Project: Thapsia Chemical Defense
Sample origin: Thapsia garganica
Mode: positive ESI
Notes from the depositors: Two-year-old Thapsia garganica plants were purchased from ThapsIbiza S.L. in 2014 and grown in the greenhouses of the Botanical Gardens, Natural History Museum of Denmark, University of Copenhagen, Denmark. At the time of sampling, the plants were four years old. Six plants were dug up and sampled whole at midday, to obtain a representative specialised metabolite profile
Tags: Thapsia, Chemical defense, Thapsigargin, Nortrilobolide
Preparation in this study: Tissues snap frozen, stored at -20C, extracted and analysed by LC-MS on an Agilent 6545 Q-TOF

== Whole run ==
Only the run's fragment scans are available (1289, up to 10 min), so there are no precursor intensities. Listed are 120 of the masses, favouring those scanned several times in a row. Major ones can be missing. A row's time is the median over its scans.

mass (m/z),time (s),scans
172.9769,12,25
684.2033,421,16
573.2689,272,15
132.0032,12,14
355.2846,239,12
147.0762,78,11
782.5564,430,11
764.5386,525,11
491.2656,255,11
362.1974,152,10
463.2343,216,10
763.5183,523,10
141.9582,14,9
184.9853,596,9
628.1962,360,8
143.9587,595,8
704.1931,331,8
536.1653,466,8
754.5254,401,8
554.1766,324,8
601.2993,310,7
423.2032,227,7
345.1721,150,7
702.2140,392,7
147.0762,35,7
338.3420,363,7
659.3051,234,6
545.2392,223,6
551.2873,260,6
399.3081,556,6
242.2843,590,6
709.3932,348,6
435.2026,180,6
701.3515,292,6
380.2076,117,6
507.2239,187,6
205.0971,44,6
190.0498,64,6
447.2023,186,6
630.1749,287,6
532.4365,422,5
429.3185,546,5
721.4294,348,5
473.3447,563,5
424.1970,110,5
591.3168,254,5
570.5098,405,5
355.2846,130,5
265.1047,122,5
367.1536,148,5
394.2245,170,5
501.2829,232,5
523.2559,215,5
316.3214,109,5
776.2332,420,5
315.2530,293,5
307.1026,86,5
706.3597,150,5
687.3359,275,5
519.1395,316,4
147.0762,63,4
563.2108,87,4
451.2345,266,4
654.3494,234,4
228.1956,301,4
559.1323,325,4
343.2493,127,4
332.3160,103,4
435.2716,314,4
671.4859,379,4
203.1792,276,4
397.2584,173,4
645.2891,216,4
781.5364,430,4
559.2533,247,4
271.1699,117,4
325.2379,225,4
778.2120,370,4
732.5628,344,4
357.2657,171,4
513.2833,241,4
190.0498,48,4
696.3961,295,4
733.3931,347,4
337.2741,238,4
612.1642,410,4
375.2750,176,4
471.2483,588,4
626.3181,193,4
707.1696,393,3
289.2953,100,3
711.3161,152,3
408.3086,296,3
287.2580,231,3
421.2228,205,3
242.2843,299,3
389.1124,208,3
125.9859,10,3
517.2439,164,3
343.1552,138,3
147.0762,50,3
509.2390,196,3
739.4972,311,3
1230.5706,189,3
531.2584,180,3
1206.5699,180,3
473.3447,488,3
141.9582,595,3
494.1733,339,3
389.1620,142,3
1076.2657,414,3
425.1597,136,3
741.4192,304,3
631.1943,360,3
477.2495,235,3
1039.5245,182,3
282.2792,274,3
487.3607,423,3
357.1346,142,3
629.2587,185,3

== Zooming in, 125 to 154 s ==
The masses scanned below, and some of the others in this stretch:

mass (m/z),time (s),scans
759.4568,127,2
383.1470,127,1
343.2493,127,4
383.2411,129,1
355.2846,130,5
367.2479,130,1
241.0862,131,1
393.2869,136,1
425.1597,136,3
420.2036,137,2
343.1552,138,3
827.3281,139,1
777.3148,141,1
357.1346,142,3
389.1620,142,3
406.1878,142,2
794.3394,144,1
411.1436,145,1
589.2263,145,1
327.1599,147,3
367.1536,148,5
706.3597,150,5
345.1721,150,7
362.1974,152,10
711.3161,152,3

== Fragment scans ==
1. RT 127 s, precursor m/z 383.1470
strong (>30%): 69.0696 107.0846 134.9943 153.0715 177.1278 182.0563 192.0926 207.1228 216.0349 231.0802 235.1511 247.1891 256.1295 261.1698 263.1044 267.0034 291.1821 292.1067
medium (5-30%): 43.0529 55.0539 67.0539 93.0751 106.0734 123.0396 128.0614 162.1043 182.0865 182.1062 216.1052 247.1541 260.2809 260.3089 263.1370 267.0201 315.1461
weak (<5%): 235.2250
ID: Ion formula C20H24NaO6+; adduct and structure open. A better scan would help confirm this.

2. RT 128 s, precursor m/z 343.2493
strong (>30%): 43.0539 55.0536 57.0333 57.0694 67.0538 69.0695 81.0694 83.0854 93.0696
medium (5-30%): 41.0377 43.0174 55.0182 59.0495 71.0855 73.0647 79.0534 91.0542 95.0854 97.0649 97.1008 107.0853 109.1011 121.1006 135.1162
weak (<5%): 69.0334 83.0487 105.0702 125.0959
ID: Likely formula C19H34O5 ([M+H]+, ion C19H35O5+). A better scan would help confirm this. Confidence 0.78.
Peak assignments:
135.1162: C10H15+
125.0959: C8H13O+
121.1006: C9H13+
109.1011: C8H13+
107.0853: C8H11+
105.0702: C8H9+
97.1008: C7H13+
97.0649: C6H9O+
95.0854: C7H11+
93.0696: C7H9+
91.0542: C7H7+
83.0854: C6H11+
83.0487: C5H7O+
81.0694: C6H9+
79.0534: C6H7+
73.0647: C4H9O+
71.0855: C5H11+
69.0695: C5H9+
69.0334: C4H5O+
67.0538: C5H7+
59.0495: C3H7O+
57.0694: C4H9+
57.0333: C3H5O+
55.0536: C4H7+
55.0182: C3H3O+
43.0539: C3H7+
43.0174: C2H3O+
41.0377: C3H5+

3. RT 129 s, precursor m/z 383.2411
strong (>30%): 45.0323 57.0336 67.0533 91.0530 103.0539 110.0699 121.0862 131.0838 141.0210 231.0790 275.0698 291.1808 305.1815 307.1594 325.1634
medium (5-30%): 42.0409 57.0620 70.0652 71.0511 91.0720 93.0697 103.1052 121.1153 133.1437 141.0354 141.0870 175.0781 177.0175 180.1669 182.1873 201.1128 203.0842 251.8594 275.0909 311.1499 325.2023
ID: Low-mass fragments fit 133.1437 C5H17N4+, 121.0862 C5H13O3+, 103.0539 C8H7+, 93.0697 C7H9+, 70.0652 C4H8N+, 67.0533 C5H7+, 57.0336 C3H5O+.

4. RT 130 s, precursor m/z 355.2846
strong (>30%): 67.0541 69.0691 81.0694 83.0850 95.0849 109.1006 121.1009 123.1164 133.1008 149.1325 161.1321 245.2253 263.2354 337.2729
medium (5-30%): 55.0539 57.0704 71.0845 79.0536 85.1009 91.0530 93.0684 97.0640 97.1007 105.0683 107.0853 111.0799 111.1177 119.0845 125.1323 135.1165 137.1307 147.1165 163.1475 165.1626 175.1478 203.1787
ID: Likely formula C21H38O4 ([M+H]+, ion C21H39O4+). Confidence 0.96.
Peak assignments:
337.2729: C21H37O3+ loss of H2O
263.2354: C18H31O+ loss of C3H8O3
245.2253: C18H29+
175.1478: C13H19+
165.1626: C12H21+
163.1475: C12H19+
161.1321: C12H17+
149.1325: C11H17+
147.1165: C11H15+
135.1165: C10H15+
133.1008: C10H13+
125.1323: C9H17+
123.1164: C9H15+
121.1009: C9H13+
119.0845: C9H11+
111.0799: C7H11O+
109.1006: C8H13+
107.0853: C8H11+
97.1007: C7H13+
97.0640: C6H9O+
95.0849: C7H11+
91.0530: C7H7+
85.1009: C6H13+
83.0850: C6H11+
81.0694: C6H9+
79.0536: C6H7+
71.0845: C5H11+
69.0691: C5H9+
67.0541: C5H7+
57.0704: C4H9+
55.0539: C4H7+

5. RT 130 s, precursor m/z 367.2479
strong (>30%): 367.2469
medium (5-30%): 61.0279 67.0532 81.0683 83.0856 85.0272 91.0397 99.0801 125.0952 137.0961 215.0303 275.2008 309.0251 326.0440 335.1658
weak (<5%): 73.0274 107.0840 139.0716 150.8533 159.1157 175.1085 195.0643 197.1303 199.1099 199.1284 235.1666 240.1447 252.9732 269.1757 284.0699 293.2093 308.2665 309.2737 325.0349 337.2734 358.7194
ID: Best ion formula, uncertain: C21H35O5+.

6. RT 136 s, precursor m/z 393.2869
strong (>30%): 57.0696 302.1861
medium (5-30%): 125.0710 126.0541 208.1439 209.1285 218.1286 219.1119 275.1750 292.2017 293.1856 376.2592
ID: Likely CC(C)(C)C(=O)Nc1cc(NC(=O)C(C)(C)C)cc(NC(=O)C(C)(C)C)c1 (C21H33N3O3, [M+NH4]+). Confidence 0.71.
Peak assignments:
376.2592: C21H34N3O3+ loss of NH3
302.1861: C19H26O3+•
293.1856: C16H25N2O3+
292.2017: C16H26N3O2+ from *Nc1cc(NC(=O)C(C)(C)C)cc(NC(=O)C(C)(C)C)c1
275.1750: C16H23N2O2+ from *c1cc(NC(=O)C(C)(C)C)cc(NC(=O)C(C)(C)C)c1
219.1119: C12H15N2O2+
218.1286: C12H16N3O+
209.1285: C11H17N2O2+
208.1439: C11H18N3O+
126.0541: C6H8NO2+
125.0710: C6H9N2O+
57.0696: C4H9+ from *C(C)(C)C
Candidates for C21H33N3O3 [M+NH4]+, with the chance of each:
CC(C)(C)C(=O)Nc1cc(NC(=O)C(C)(C)C)cc(NC(=O)C(C)(C)C)c1, p=0.71
CC(C)(C)C(=O)Nc1cccc(NC(=O)C(C)(C)C)c1NC(=O)C(C)(C)C, p=0.04
something else, p=0.25

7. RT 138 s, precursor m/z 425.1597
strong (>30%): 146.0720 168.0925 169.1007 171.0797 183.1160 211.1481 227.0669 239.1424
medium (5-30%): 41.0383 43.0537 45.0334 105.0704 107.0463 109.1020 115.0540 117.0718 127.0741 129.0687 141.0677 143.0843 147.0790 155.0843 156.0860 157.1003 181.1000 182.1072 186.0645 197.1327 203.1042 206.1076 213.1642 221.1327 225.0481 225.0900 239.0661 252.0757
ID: Likely formula C22H26O7 ([M+Na]+, ion C22H26NaO7+). This ion alone may not settle the call. Confidence 0.72.
Peak assignments:
252.0757: C14H13NaO3+•
239.1424: C17H19O+
239.0661: C13H12NaO3+
227.0669: C12H12NaO3+
225.0900: C15H13O2+
221.1327: C17H17+
211.1481: C16H19+
206.1076: C16H14+•
203.1042: C11H16NaO2+
197.1327: C15H17+
186.0645: C10H11NaO2+•
183.1160: C14H15+
181.1000: C14H13+
171.0797: C12H11O+
169.1007: C13H13+
168.0925: C13H12+•
157.1003: C12H13+
155.0843: C12H11+
147.0790: C10H11O+
146.0720: C10H10O+•
143.0843: C11H11+
129.0687: C10H9+
127.0741: C7H11O2+
115.0540: C9H7+
107.0463: C5H8NaO+
105.0704: C8H9+
45.0334: C2H5O+
43.0537: C3H7+
41.0383: C3H5+

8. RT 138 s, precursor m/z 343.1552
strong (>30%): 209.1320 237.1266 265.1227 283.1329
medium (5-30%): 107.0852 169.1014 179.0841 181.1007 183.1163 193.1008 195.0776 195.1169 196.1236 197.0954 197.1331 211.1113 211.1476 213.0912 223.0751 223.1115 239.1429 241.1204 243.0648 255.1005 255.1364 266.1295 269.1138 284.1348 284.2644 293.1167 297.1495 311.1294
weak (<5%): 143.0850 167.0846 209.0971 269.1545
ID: Likely formula C20H22O5 ([M+H]+, ion C20H23O5+). Confidence 0.82.
Peak assignments:
293.1167: C19H17O3+
283.1329: C18H19O3+ loss of C2H4O2
255.1364: C17H19O2+ loss of C3H4O3
255.1005: C16H15O3+ loss of C4H8O2
243.0648: C14H11O4+
241.1204: C16H17O2+
239.1429: C17H19O+
237.1266: C17H17O+
223.1115: C16H15O+
223.0751: C15H11O2+
213.0912: C14H13O2+
211.1476: C16H19+
211.1113: C15H15O+
209.1320: C16H17+
197.0954: C14H13O+
195.1169: C15H15+
193.1008: C15H13+
183.1163: C14H15+
181.1007: C14H13+
179.0841: C14H11+
169.1014: C13H13+
167.0846: C13H11+
143.0850: C11H11+
107.0852: C8H11+

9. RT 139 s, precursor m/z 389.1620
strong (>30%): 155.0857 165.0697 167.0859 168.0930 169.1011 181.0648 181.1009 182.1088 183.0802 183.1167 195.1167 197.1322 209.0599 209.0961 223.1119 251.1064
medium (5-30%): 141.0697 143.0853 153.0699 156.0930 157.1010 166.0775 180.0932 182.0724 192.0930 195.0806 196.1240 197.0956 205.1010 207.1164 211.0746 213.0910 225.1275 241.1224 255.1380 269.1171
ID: Probably not a sample metabolite as such: calcium adduct ion, CaC18H27N3O4+. Confidence 0.66.

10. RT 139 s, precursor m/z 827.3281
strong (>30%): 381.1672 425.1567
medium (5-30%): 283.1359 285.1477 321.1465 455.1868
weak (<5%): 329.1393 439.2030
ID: Elutes with scan 7, and the two masses fit one molecule, C22H26O7, as [M+Na]+ there and [2M+Na]+ here. So this ion is probably C44H52NaO14+.
Peak assignments:
455.1868: C20H32NaO10+
285.1477: C18H21O3+

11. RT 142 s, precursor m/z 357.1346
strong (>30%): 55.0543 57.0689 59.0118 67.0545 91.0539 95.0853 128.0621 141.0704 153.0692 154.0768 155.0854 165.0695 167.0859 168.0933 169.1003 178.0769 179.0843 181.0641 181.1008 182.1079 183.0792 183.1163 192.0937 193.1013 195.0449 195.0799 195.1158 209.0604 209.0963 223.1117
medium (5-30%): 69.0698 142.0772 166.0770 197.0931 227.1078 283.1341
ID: Best ion formula, uncertain: C20H21O6+. A better scan would help confirm this. Confidence 0.84.
Peak assignments:
223.1117: C16H15O+
209.0963: C15H13O+
195.1158: C15H15+
195.0799: C14H11O+
193.1013: C15H13+
183.1163: C14H15+
183.0792: C13H11O+
182.1079: C14H14+•
181.1008: C14H13+
181.0641: C13H9O+
179.0843: C14H11+
178.0769: C14H10+•
169.1003: C13H13+
168.0933: C13H12+•
166.0770: C13H10+•
165.0695: C13H9+
155.0854: C12H11+
154.0768: C12H10+•
153.0692: C12H9+
142.0772: C11H10+•
128.0621: C10H8+•
95.0853: C7H11+
91.0539: C7H7+
69.0698: C5H9+
67.0545: C5H7+
59.0118: C2H3O2+
57.0689: C4H9+
55.0543: C4H7+

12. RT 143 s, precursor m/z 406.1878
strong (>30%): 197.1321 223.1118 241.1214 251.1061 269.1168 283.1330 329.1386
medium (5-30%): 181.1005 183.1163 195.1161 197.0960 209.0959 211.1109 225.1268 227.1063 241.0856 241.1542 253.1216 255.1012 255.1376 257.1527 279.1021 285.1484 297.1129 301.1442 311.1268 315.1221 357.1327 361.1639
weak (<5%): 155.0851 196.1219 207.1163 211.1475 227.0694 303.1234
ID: Probably not a sample metabolite as such: calcium adduct ion, CaC17H34O8+. Confidence 0.86.

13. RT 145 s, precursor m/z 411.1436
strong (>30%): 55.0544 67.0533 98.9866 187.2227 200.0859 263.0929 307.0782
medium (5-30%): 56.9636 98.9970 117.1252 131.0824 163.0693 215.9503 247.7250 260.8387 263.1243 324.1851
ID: Best ion formula, uncertain: C21H24NaO7+. A better scan would help confirm this. Some main peaks are unassigned, so the spectrum may be mixed.

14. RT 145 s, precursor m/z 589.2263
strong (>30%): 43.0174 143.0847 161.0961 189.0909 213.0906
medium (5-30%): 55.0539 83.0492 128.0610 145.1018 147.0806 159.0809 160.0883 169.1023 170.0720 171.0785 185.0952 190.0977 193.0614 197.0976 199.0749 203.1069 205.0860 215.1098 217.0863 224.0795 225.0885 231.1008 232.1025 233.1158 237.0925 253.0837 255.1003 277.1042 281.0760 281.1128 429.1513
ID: Likely formula C28H38O12 ([M+Na]+, ion C28H38NaO12+). This ion alone may not settle the call. Confidence 0.88.
Peak assignments:
281.1128: C16H18NaO3+
281.0760: C15H14NaO4+
277.1042: C13H18NaO5+
255.1003: C16H15O3+
233.1158: C14H17O3+
231.1008: C14H15O3+
225.0885: C13H14NaO2+
213.0906: C14H13O2+
205.0860: C12H13O3+
203.1069: C13H15O2+
199.0749: C13H11O2+
193.0614: C12H10NaO+
189.0909: C12H13O2+
185.0952: C13H13O+
161.0961: C11H13O+
160.0883: C11H12O+•
147.0806: C10H11O+
143.0847: C11H11+
83.0492: C5H7O+
55.0539: C4H7+
43.0174: C2H3O+

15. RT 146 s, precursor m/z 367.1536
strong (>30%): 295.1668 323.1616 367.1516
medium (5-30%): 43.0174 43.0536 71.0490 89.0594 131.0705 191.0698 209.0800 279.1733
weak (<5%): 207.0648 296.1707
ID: Best ion formula, uncertain: C20H24NaO5+. A better scan would help confirm this. Confidence 0.59.
Peak assignments:
367.1516: precursor
323.1616: C19H24NaO3+ loss of CO2
209.0800: C11H13O4+
207.0648: C11H11O4+
191.0698: C11H11O3+
131.0705: C6H11O3+
71.0490: C4H7O+
43.0536: C3H7+
43.0174: C2H3O+

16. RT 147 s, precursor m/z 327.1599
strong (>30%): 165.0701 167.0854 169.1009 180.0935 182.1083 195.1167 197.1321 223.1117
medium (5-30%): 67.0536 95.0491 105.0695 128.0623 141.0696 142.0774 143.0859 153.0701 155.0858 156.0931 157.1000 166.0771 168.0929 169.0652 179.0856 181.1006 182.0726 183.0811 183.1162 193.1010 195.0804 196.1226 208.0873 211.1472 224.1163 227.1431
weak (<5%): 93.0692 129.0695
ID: Best ion formula, uncertain: C20H23O4+. This ion alone may not settle the call. Confidence 0.68.
Peak assignments:
227.1431: C16H19O+
223.1117: C16H15O+
211.1472: C16H19+
197.1321: C15H17+
195.1167: C15H15+
195.0804: C14H11O+
193.1010: C15H13+
183.1162: C14H15+
182.1083: C14H14+•
181.1006: C14H13+
180.0935: C14H12+•
179.0856: C14H11+
169.1009: C13H13+
168.0929: C13H12+•
167.0854: C13H11+
165.0701: C13H9+
157.1000: C12H13+
155.0858: C12H11+
153.0701: C12H9+
143.0859: C11H11+
141.0696: C11H9+
129.0695: C10H9+
128.0623: C10H8+•
105.0695: C8H9+
95.0491: C6H7O+
93.0692: C7H9+
67.0536: C5H7+

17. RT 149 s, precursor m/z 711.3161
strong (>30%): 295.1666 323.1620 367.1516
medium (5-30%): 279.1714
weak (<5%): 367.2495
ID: Best ion formula, uncertain: C40H48NaO10+. Confidence 0.57.
Peak assignments:
279.1714: C18H24NaO+

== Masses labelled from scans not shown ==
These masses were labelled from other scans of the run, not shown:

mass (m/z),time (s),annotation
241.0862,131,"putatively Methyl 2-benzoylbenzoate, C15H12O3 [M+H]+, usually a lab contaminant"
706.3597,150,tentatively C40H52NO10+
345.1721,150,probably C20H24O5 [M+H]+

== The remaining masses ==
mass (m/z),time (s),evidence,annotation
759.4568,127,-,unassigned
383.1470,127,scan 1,probably C20H24NaO6+
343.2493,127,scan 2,probably C19H34O5 [M+H]+
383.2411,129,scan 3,unassigned
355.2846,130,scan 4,probably C21H38O4 [M+H]+
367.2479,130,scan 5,tentatively C21H35O5+
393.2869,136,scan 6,"likely CC(C)(C)C(=O)Nc1cc(NC(=O)C(C)(C)C)cc(NC(=O)C(C)(C)C)c1, C21H33N3O3 [M+NH4]+, usually a lab contaminant"
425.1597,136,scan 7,probably C22H26O7 [M+Na]+
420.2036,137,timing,probably [M+NH4]+ of the molecule that gives 425.1597 (C22H26O7)
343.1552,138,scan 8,probably C20H22O5 [M+H]+
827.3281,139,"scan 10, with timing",probably [2M+Na]+ of the molecule that gives 425.1597 (C22H26O7)
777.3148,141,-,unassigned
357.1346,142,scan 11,tentatively C20H21O6+
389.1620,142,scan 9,probably a calcium adduct ion
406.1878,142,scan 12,probably a calcium adduct ion
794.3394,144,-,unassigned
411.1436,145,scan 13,tentatively C21H24NaO7+ (the spectrum may be mixed)
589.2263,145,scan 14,probably C28H38O12 [M+Na]+
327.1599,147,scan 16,tentatively C20H23O4+
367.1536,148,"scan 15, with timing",probably [M+Na]+ of the molecule that gives 345.1721 (C20H24O5)
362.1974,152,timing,probably [M+NH4]+ of the molecule that gives 345.1721 (C20H24O5)
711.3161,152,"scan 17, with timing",probably [2M+Na]+ of the molecule that gives 345.1721 (C20H24O5)

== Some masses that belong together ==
- At 136 s, 3 masses probably come from one molecule, C22H26O7: 425.1597 [M+Na]+, 420.2036 [M+NH4]+ and 827.3281 [2M+Na]+.
- At 150 s, 4 masses probably come from one molecule, C20H24O5: 345.1721 [M+H]+, 367.1536 [M+Na]+, 362.1974 [M+NH4]+ and 711.3161 [2M+Na]+.